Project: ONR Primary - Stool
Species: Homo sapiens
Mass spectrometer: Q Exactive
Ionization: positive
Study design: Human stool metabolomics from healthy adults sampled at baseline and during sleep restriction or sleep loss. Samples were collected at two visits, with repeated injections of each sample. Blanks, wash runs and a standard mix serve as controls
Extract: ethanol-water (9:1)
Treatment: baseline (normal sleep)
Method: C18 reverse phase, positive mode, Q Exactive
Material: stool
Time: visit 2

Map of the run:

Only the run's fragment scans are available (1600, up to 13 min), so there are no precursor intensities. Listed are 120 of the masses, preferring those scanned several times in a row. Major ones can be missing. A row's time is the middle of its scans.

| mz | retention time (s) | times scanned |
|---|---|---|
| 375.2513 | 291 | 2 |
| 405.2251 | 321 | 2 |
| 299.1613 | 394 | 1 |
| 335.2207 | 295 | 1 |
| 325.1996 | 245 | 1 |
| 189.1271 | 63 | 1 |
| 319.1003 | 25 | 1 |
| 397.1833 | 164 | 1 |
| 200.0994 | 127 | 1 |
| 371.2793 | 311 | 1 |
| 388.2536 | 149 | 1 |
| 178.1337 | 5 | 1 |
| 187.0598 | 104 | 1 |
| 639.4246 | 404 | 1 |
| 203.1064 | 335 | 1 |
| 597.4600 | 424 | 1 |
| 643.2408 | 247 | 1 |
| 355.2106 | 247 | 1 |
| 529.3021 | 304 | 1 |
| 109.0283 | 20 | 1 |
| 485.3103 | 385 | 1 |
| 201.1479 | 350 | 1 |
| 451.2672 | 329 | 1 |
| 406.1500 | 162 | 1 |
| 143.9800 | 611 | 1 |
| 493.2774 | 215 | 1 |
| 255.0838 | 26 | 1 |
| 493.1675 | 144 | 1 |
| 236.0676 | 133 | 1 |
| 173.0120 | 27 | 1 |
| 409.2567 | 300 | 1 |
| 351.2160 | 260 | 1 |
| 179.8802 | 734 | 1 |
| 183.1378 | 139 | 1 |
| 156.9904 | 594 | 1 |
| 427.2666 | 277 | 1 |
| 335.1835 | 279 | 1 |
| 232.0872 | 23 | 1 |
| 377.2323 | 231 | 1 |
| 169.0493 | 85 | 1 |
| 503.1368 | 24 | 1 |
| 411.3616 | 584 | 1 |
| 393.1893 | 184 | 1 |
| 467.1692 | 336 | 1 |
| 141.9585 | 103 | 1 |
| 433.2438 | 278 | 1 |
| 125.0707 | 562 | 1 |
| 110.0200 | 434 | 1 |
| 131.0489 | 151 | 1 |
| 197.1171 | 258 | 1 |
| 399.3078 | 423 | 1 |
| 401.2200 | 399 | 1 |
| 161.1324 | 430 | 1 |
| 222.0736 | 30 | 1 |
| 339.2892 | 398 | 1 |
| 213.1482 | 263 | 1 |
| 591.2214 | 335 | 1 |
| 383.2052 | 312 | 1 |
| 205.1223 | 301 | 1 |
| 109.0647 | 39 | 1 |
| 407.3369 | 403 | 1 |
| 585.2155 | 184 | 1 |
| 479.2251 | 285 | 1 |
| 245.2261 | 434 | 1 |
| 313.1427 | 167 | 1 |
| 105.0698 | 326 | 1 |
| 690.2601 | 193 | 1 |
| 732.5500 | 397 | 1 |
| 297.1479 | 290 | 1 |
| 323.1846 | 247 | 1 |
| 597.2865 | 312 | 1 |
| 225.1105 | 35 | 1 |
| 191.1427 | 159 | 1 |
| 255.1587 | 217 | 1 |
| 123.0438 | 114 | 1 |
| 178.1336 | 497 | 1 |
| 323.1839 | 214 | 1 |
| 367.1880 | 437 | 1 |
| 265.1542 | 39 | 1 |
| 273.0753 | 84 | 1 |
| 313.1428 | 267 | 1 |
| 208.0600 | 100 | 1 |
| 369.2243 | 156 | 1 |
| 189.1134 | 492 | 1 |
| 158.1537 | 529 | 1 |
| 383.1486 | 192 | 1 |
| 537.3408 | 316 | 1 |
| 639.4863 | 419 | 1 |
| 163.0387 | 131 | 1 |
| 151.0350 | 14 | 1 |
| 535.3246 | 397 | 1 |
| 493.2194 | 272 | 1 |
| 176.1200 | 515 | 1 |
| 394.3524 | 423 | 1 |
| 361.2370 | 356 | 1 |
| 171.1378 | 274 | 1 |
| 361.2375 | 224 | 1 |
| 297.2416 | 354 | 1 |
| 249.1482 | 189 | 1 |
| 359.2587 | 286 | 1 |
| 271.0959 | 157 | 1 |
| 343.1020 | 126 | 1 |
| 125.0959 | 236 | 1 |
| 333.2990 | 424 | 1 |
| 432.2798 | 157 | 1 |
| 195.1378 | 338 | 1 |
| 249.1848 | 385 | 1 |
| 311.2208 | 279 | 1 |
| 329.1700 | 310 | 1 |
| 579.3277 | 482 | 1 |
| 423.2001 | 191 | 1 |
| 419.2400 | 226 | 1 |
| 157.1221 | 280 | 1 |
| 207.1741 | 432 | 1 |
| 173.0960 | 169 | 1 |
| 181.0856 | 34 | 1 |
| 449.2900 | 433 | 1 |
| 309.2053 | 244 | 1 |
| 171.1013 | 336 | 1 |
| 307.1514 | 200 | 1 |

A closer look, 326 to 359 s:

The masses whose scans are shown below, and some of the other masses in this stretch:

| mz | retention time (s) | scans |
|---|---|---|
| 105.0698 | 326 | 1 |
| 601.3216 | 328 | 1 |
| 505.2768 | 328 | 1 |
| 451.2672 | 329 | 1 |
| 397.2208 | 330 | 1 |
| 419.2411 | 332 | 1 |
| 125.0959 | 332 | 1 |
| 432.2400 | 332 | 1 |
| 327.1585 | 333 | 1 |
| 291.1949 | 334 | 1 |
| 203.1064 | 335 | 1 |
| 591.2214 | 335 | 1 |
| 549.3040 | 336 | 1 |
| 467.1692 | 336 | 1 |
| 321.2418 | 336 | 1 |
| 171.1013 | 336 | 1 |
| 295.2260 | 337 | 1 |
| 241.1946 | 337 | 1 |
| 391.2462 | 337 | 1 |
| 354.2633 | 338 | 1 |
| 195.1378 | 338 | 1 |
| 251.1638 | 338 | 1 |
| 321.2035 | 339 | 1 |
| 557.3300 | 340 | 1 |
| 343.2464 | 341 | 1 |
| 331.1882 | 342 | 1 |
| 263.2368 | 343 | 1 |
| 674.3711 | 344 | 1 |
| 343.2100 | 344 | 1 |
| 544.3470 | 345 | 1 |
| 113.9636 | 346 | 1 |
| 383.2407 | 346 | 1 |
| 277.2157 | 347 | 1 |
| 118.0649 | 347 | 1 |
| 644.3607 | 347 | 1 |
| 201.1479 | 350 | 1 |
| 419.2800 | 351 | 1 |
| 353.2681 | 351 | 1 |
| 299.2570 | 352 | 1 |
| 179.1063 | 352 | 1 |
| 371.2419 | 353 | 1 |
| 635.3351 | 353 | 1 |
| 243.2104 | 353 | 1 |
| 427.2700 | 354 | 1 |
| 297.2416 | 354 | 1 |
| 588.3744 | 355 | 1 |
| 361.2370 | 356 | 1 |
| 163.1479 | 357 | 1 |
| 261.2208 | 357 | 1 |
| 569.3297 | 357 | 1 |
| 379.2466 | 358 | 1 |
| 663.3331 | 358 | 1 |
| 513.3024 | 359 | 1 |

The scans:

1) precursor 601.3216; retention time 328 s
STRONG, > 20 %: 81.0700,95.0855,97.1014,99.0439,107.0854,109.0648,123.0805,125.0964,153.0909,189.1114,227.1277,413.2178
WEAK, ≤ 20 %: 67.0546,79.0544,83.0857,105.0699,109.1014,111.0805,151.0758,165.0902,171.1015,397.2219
Ion C30H49O12+, likely [M+H]+ of C30H48O12; structure open.
Peaks: 67.0546 = C5H7+ | 79.0544 = C6H7+ | 81.0700 = C6H9+ | 83.0857 = C6H11+ | 95.0855 = C7H11+ | 97.1014 = C7H13+ | 99.0439 = C5H7O2+ | 105.0699 = C8H9+ | 107.0854 = C8H11+ | 109.0648 = C7H9O+ | 109.1014 = C8H13+ | 111.0805 = C7H11O+ | 123.0805 = C8H11O+ | 125.0964 = C8H13O+ | 151.0758 = C9H11O2+ | 153.0909 = C9H13O2+ | 165.0902 = C10H13O2+ | 171.1015 = C9H15O3+ | 189.1114 = C9H17O4+ | 227.1277 = C12H19O4+ | 397.2219 = C21H33O7+ | 413.2178 = C21H33O8+ loss of C9H16O4

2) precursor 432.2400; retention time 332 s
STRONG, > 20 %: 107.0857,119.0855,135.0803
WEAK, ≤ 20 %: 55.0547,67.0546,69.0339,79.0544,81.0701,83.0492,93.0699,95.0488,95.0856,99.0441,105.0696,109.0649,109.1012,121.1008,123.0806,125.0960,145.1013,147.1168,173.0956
Ranked ion formulas (unconfirmed): C21H38NO6S+ 0.57. If C21H38NO6S+: fragments: 147.1168 C11H15+, 145.1013 C11H13+, 135.0803 C9H11O+, 125.0960 C8H13O+, 123.0806 C8H11O+, 121.1008 C9H13+, 119.0855 C9H11+, 109.1012 C8H13+, 109.0649 C7H9O+, 107.0857 C8H11+, 105.0696 C8H9+, 99.0441 C5H7O2+, 95.0856 C7H11+, 95.0488 C6H7O+, 93.0699 C7H9+, 83.0492 C5H7O+, 81.0701 C6H9+, 79.0544 C6H7+, 69.0339 C4H5O+. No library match.

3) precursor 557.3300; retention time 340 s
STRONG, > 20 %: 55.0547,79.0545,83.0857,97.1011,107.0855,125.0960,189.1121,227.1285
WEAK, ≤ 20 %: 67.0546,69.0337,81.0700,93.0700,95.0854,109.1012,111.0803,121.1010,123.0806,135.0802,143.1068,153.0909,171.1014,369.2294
Best ion formula, uncertain: C29H49O10+. This scan alone may not settle the call.
Peaks: 55.0547 = C4H7+ | 67.0546 = C5H7+ | 69.0337 = C4H5O+ | 79.0545 = C6H7+ | 81.0700 = C6H9+ | 83.0857 = C6H11+ | 93.0700 = C7H9+ | 95.0854 = C7H11+ | 97.1011 = C7H13+ | 107.0855 = C8H11+ | 109.1012 = C8H13+ | 111.0803 = C7H11O+ | 121.1010 = C9H13+ | 123.0806 = C8H11O+ | 125.0960 = C8H13O+ | 135.0802 = C9H11O+ | 143.1068 = C8H15O2+ | 153.0909 = C9H13O2+ | 171.1014 = C9H15O3+ | 189.1121 = C9H17O4+ | 227.1285 = C12H19O4+

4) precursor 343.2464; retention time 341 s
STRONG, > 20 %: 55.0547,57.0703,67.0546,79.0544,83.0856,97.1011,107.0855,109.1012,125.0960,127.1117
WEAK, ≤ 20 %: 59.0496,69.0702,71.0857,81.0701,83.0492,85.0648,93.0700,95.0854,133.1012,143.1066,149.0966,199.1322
Best ion formula, uncertain: C19H35O5+.
Peaks: 55.0547 = C4H7+ | 57.0703 = C4H9+ | 67.0546 = C5H7+ | 69.0702 = C5H9+ | 79.0544 = C6H7+ | 81.0701 = C6H9+ | 83.0492 = C5H7O+ | 83.0856 = C6H11+ | 85.0648 = C5H9O+ | 93.0700 = C7H9+ | 97.1011 = C7H13+ | 107.0855 = C8H11+ | 109.1012 = C8H13+ | 125.0960 = C8H13O+ | 127.1117 = C8H15O+ | 133.1012 = C10H13+ | 143.1066 = C8H15O2+ | 199.1322 = C11H19O3+ loss of C8H16O2

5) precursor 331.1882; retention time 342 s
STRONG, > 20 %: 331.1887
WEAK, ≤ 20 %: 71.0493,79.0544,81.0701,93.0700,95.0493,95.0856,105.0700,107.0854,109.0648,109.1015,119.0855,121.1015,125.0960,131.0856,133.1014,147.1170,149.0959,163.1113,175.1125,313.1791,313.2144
Precursor loses H2O to 313.1791. Low-mass fragments fit 163.1113 C11H15O+, 149.0959 C10H13O+, 147.1170 C11H15+, 133.1014 C10H13+, 131.0856 C10H11+, 125.0960 C8H13O+, 121.1015 C9H13+, 119.0855 C9H11+, 109.1015 C8H13+, 109.0648 C7H9O+, 107.0854 C8H11+, 105.0700 C8H9+, 95.0856 C7H11+, 95.0493 C6H7O+, 93.0700 C7H9+, 81.0701 C6H9+, 79.0544 C6H7+, 71.0493 C4H7O+. Formula: undetermined. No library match.

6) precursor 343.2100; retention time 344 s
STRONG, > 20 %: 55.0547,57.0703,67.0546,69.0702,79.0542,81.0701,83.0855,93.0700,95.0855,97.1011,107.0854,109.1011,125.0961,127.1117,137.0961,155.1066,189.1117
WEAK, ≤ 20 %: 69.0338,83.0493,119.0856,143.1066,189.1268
Ion C18H31O6+, likely [M+H]+ of C18H30O6; structure open. This scan alone may not settle the call.
Peaks: 55.0547 = C4H7+ | 57.0703 = C4H9+ | 67.0546 = C5H7+ | 69.0338 = C4H5O+ | 69.0702 = C5H9+ | 79.0542 = C6H7+ | 81.0701 = C6H9+ | 83.0493 = C5H7O+ | 83.0855 = C6H11+ | 93.0700 = C7H9+ | 95.0855 = C7H11+ | 97.1011 = C7H13+ | 107.0854 = C8H11+ | 109.1011 = C8H13+ | 119.0856 = C9H11+ | 125.0961 = C8H13O+ | 127.1117 = C8H15O+ | 137.0961 = C9H13O+ | 143.1066 = C8H15O2+ | 155.1066 = C9H15O2+ loss of C9H16O4 | 189.1117 = C9H17O4+ loss of C9H14O2

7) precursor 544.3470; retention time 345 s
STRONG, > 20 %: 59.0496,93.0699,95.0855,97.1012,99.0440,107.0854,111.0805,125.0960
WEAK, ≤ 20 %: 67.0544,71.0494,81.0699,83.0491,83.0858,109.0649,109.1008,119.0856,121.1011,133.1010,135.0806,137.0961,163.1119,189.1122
Ion C28H50NO9+, likely [M+NH4]+ of C28H46O9; structure open.
Peaks: 59.0496 = C3H7O+ | 67.0544 = C5H7+ | 71.0494 = C4H7O+ | 81.0699 = C6H9+ | 83.0491 = C5H7O+ | 83.0858 = C6H11+ | 93.0699 = C7H9+ | 95.0855 = C7H11+ | 97.1012 = C7H13+ | 99.0440 = C5H7O2+ | 107.0854 = C8H11+ | 109.0649 = C7H9O+ | 109.1008 = C8H13+ | 111.0805 = C7H11O+ | 119.0856 = C9H11+ | 121.1011 = C9H13+ | 125.0960 = C8H13O+ | 133.1010 = C10H13+ | 135.0806 = C9H11O+ | 137.0961 = C9H13O+ | 163.1119 = C11H15O+ | 189.1122 = C9H17O4+

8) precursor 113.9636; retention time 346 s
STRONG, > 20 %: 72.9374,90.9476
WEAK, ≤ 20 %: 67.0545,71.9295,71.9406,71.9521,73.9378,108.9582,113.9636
Reads as iron adduct ion (FeC2H4NO+).

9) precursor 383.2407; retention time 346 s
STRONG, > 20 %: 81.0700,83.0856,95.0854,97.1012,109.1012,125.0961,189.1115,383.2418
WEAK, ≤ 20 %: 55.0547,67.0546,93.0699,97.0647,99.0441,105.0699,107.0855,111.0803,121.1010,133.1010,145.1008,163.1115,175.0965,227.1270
Best ion formula, uncertain: C21H35O6+.
Peaks: 55.0547 = C4H7+ | 67.0546 = C5H7+ | 81.0700 = C6H9+ | 83.0856 = C6H11+ | 93.0699 = C7H9+ | 95.0854 = C7H11+ | 97.0647 = C6H9O+ | 97.1012 = C7H13+ | 99.0441 = C5H7O2+ | 105.0699 = C8H9+ | 107.0855 = C8H11+ | 109.1012 = C8H13+ | 111.0803 = C7H11O+ | 121.1010 = C9H13+ | 125.0961 = C8H13O+ | 133.1010 = C10H13+ | 145.1008 = C11H13+ | 163.1115 = C11H15O+ | 175.0965 = C8H15O4+ | 189.1115 = C9H17O4+ loss of C12H18O2 | 227.1270 = C12H19O4+ loss of C9H16O2 | 383.2418 = precursor

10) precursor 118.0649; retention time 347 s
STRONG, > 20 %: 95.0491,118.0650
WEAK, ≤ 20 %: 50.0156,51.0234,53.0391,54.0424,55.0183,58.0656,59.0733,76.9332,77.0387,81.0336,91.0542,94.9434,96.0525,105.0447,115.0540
Best ion formula, uncertain: C8H8N+.

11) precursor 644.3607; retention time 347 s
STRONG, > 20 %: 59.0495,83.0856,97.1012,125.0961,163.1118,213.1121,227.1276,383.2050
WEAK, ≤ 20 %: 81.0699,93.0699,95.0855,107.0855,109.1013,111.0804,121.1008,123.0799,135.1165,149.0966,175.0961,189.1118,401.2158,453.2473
Best ion formula, uncertain: C30H55NNaO12+. This ion alone may not settle the call.
Peaks: 59.0495 = C3H7O+ | 81.0699 = C6H9+ | 83.0856 = C6H11+ | 93.0699 = C7H9+ | 95.0855 = C7H11+ | 97.1012 = C7H13+ | 107.0855 = C8H11+ | 109.1013 = C8H13+ | 111.0804 = C7H11O+ | 121.1008 = C9H13+ | 123.0799 = C8H11O+ | 125.0961 = C8H13O+ | 135.1165 = C10H15+ | 149.0966 = C10H13O+ | 163.1118 = C11H15O+ | 175.0961 = C8H15O4+ | 189.1118 = C9H17O4+ | 213.1121 = C11H17O4+ | 227.1276 = C12H19O4+ | 383.2050 = C18H32NaO7+ | 401.2158 = C20H33O8+

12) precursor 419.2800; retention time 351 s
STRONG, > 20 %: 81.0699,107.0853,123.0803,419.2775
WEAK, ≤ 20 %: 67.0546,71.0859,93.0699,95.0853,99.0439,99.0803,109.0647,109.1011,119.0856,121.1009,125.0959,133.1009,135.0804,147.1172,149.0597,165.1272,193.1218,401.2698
Best ion formula, uncertain: C25H39O5+. This scan alone may not settle the call.
Peaks: 67.0546 = C5H7+ | 71.0859 = C5H11+ | 81.0699 = C6H9+ | 93.0699 = C7H9+ | 95.0853 = C7H11+ | 99.0439 = C5H7O2+ | 99.0803 = C6H11O+ | 107.0853 = C8H11+ | 109.0647 = C7H9O+ | 109.1011 = C8H13+ | 119.0856 = C9H11+ | 121.1009 = C9H13+ | 123.0803 = C8H11O+ | 125.0959 = C8H13O+ | 133.1009 = C10H13+ | 135.0804 = C9H11O+ | 147.1172 = C11H15+ | 149.0597 = C9H9O2+ | 165.1272 = C11H17O+ | 193.1218 = C12H17O2+ | 401.2698 = C25H37O4+ loss of H2O | 419.2775 = precursor

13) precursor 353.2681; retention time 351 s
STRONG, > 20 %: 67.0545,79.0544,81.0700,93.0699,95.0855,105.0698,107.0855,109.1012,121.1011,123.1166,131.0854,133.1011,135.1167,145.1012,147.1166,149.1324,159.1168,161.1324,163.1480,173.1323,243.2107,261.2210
A weak lead: MG 18:3, C21H36O4, [M+H]+.
Peaks: 67.0545 = C5H7+ | 79.0544 = C6H7+ | 81.0700 = C6H9+ | 93.0699 = C7H9+ | 95.0855 = C7H11+ | 105.0698 = C8H9+ | 107.0855 = C8H11+ | 109.1012 = C8H13+ | 121.1011 = C9H13+ | 123.1166 = C9H15+ | 131.0854 = C10H11+ | 133.1011 = C10H13+ | 135.1167 = C10H15+ | 145.1012 = C11H13+ | 147.1166 = C11H15+ | 149.1324 = C11H17+ | 159.1168 = C12H15+ | 161.1324 = C12H17+ loss of C9H20O4 | 163.1480 = C12H19+ loss of C9H18O4 | 173.1323 = C13H17+ | 243.2107 = C18H27+ | 261.2210 = C18H29O+ loss of C3H8O3

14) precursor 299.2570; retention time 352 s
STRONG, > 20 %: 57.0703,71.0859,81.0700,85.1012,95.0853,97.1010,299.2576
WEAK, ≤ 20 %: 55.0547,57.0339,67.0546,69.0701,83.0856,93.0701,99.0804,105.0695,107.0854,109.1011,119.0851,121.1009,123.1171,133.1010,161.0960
Probably MG 15:0, C18H36O4, as [M+H-H2O]+.
Peaks: 55.0547 = C4H7+ | 57.0339 = C3H5O+ | 57.0703 = C4H9+ | 67.0546 = C5H7+ | 69.0701 = C5H9+ | 71.0859 = C5H11+ | 81.0700 = C6H9+ | 83.0856 = C6H11+ | 85.1012 = C6H13+ | 93.0701 = C7H9+ | 95.0853 = C7H11+ | 97.1010 = C7H13+ | 99.0804 = C6H11O+ | 105.0695 = C8H9+ | 107.0854 = C8H11+ | 109.1011 = C8H13+ loss of C10H22O3 | 119.0851 = C9H11+ | 121.1009 = C9H13+ | 123.1171 = C9H15+ loss of C9H20O3 | 133.1010 = C10H13+ | 299.2576 = precursor

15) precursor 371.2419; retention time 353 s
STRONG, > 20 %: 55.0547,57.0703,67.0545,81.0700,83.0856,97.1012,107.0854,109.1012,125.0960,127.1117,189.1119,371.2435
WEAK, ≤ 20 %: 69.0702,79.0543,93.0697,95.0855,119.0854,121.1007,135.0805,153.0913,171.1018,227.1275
Best ion formula, uncertain: C20H35O6+.
Peaks: 55.0547 = C4H7+ | 57.0703 = C4H9+ | 67.0545 = C5H7+ | 69.0702 = C5H9+ | 79.0543 = C6H7+ | 81.0700 = C6H9+ | 83.0856 = C6H11+ | 93.0697 = C7H9+ | 95.0855 = C7H11+ | 97.1012 = C7H13+ | 107.0854 = C8H11+ | 109.1012 = C8H13+ | 119.0854 = C9H11+ | 121.1007 = C9H13+ | 125.0960 = C8H13O+ | 127.1117 = C8H15O+ | 135.0805 = C9H11O+ | 153.0913 = C9H13O2+ | 171.1018 = C9H15O3+ | 189.1119 = C9H17O4+ loss of C11H18O2 | 227.1275 = C12H19O4+ loss of C8H16O2 | 371.2435 = precursor

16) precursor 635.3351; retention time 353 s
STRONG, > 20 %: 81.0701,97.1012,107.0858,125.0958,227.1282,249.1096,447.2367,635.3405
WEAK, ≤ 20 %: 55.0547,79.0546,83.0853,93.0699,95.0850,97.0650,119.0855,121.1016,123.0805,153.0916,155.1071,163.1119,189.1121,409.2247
Low-mass fragments fit 163.1119 C11H15O+, 155.1071 C9H15O2+, 125.0958 C8H13O+, 123.0805 C8H11O+, 121.1016 C9H13+, 119.0855 C9H11+, 107.0858 C8H11+, 97.1012 C7H13+, 97.0650 C6H9O+, 93.0699 C7H9+, 83.0853 C6H11+, 81.0701 C6H9+, 79.0546 C6H7+, 55.0547 C4H7+. Formula: undetermined. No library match.

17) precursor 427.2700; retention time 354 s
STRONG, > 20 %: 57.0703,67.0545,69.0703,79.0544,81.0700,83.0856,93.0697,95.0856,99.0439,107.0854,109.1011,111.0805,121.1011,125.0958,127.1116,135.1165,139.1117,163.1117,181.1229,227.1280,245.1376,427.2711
Low-mass fragments fit 163.1117 C11H15O+, 139.1117 C9H15O+, 135.1165 C10H15+, 127.1116 C8H15O+, 125.0958 C8H13O+, 121.1011 C9H13+, 111.0805 C7H11O+, 109.1011 C8H13+, 107.0854 C8H11+, 99.0439 C5H7O2+, 95.0856 C7H11+, 93.0697 C7H9+, 83.0856 C6H11+, 81.0700 C6H9+, 79.0544 C6H7+, 69.0703 C5H9+, 67.0545 C5H7+, 57.0703 C4H9+. Ranked ion formulas (unconfirmed): C24H35N4O3+ 0.20. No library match.

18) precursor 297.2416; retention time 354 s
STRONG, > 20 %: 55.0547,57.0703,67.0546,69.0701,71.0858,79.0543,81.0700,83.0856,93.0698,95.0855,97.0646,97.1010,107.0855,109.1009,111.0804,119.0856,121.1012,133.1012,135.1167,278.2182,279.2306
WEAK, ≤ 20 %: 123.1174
A weak lead: FA 18:1;O2, C18H34O4, [M+H-H2O]+.
Peaks: 55.0547 = C4H7+ | 57.0703 = C4H9+ | 67.0546 = C5H7+ | 69.0701 = C5H9+ | 71.0858 = C5H11+ | 79.0543 = C6H7+ | 81.0700 = C6H9+ | 83.0856 = C6H11+ | 93.0698 = C7H9+ | 95.0855 = C7H11+ | 97.0646 = C6H9O+ | 97.1010 = C7H13+ | 107.0855 = C8H11+ loss of C10H22O3 | 109.1009 = C8H13+ loss of C10H20O3 | 111.0804 = C7H11O+ loss of C11H22O2 | 119.0856 = C9H11+ | 121.1012 = C9H13+ loss of C9H20O3 | 123.1174 = C9H15+ loss of C9H18O3 | 133.1012 = C10H13+ | 135.1167 = C10H15+ loss of C8H18O3

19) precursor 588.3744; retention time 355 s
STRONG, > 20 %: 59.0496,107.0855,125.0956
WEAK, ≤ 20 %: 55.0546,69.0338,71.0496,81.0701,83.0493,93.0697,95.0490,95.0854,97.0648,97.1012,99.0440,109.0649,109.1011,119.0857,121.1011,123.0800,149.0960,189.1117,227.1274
Ion C30H54NO10+, likely [M+NH4]+ of C30H50O10; structure open.
Peaks: 55.0546 = C4H7+ | 59.0496 = C3H7O+ | 69.0338 = C4H5O+ | 71.0496 = C4H7O+ | 81.0701 = C6H9+ | 83.0493 = C5H7O+ | 93.0697 = C7H9+ | 95.0490 = C6H7O+ | 95.0854 = C7H11+ | 97.0648 = C6H9O+ | 97.1012 = C7H13+ | 99.0440 = C5H7O2+ | 107.0855 = C8H11+ | 109.0649 = C7H9O+ | 109.1011 = C8H13+ | 119.0857 = C9H11+ | 121.1011 = C9H13+ | 123.0800 = C8H11O+ | 125.0956 = C8H13O+ | 149.0960 = C10H13O+ | 189.1117 = C9H17O4+ | 227.1274 = C12H19O4+

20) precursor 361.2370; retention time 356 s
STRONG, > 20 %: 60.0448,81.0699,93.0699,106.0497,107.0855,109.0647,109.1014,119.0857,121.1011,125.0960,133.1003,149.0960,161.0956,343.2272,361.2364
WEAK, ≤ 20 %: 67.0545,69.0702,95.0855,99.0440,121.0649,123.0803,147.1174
Ion C22H33O4+, likely [M+H]+ of C22H32O4; structure open.
Peaks: 67.0545 = C5H7+ | 69.0702 = C5H9+ | 81.0699 = C6H9+ | 93.0699 = C7H9+ | 95.0855 = C7H11+ | 99.0440 = C5H7O2+ | 107.0855 = C8H11+ | 109.0647 = C7H9O+ | 109.1014 = C8H13+ | 119.0857 = C9H11+ | 121.0649 = C8H9O+ | 121.1011 = C9H13+ | 123.0803 = C8H11O+ | 125.0960 = C8H13O+ | 133.1003 = C10H13+ | 147.1174 = C11H15+ | 149.0960 = C10H13O+ | 161.0956 = C11H13O+ | 343.2272 = C22H31O3+ loss of H2O | 361.2364 = precursor

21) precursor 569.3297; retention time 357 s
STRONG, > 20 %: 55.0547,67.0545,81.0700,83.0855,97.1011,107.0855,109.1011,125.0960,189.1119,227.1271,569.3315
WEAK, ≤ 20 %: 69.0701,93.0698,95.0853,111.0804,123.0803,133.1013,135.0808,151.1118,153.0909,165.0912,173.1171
Low-mass fragments fit 173.1171 C9H17O3+, 165.0912 C10H13O2+, 153.0909 C9H13O2+, 151.1118 C10H15O+, 135.0808 C9H11O+, 133.1013 C10H13+, 125.0960 C8H13O+, 123.0803 C8H11O+, 111.0804 C7H11O+, 109.1011 C8H13+, 107.0855 C8H11+, 97.1011 C7H13+, 95.0853 C7H11+, 93.0698 C7H9+, 83.0855 C6H11+, 81.0700 C6H9+, 69.0701 C5H9+, 67.0545 C5H7+. Ranked ion formulas (unconfirmed): C30H49O10+ 0.21. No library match.

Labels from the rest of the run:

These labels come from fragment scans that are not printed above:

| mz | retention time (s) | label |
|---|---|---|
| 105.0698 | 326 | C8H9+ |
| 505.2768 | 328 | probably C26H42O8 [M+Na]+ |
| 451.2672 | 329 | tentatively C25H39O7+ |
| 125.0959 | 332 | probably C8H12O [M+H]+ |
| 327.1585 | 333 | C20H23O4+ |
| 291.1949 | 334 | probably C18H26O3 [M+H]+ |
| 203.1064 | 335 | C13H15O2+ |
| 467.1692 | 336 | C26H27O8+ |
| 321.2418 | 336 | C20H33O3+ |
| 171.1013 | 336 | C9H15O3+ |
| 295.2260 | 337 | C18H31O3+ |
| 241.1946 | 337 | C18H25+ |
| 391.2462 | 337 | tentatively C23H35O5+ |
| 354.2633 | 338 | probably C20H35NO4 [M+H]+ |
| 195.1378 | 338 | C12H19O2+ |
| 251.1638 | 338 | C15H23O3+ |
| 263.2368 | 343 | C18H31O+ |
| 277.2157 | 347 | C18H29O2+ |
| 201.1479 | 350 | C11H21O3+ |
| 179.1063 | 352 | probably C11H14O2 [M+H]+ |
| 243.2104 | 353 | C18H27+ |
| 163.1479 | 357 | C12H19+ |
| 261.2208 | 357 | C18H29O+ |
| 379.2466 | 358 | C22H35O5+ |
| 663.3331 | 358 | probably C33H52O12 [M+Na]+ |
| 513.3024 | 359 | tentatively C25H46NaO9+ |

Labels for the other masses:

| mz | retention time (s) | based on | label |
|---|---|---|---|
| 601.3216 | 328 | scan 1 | probably C30H48O12 [M+H]+ |
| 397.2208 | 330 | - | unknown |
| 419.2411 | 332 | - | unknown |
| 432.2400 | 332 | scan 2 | unknown |
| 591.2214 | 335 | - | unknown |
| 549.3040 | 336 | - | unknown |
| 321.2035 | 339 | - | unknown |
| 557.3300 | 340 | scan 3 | tentatively C29H49O10+ |
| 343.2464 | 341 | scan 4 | tentatively C19H35O5+ |
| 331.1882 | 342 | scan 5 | unknown |
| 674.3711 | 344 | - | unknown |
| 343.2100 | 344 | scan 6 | probably C18H30O6 [M+H]+ |
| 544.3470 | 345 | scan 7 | probably C28H46O9 [M+NH4]+ |
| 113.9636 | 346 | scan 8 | probably an iron adduct ion |
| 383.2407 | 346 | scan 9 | tentatively C21H35O6+ |
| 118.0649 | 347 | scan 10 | tentatively C8H8N+ |
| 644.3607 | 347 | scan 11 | tentatively C30H55NNaO12+ |
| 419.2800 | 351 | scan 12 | tentatively C25H39O5+ |
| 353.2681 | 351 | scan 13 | tentatively MG 18:3, C21H36O4 [M+H]+ |
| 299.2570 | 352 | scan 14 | likely MG 15:0, C18H36O4 [M+H-H2O]+ |
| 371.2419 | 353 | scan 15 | tentatively C20H35O6+ |
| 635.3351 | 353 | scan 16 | unknown |
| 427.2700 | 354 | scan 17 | unknown |
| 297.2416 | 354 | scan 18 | tentatively FA 18:1;O2, C18H34O4 [M+H-H2O]+ |
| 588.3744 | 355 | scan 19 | probably C30H50O10 [M+NH4]+ |
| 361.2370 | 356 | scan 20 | probably C22H32O4 [M+H]+ |
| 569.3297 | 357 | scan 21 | unknown |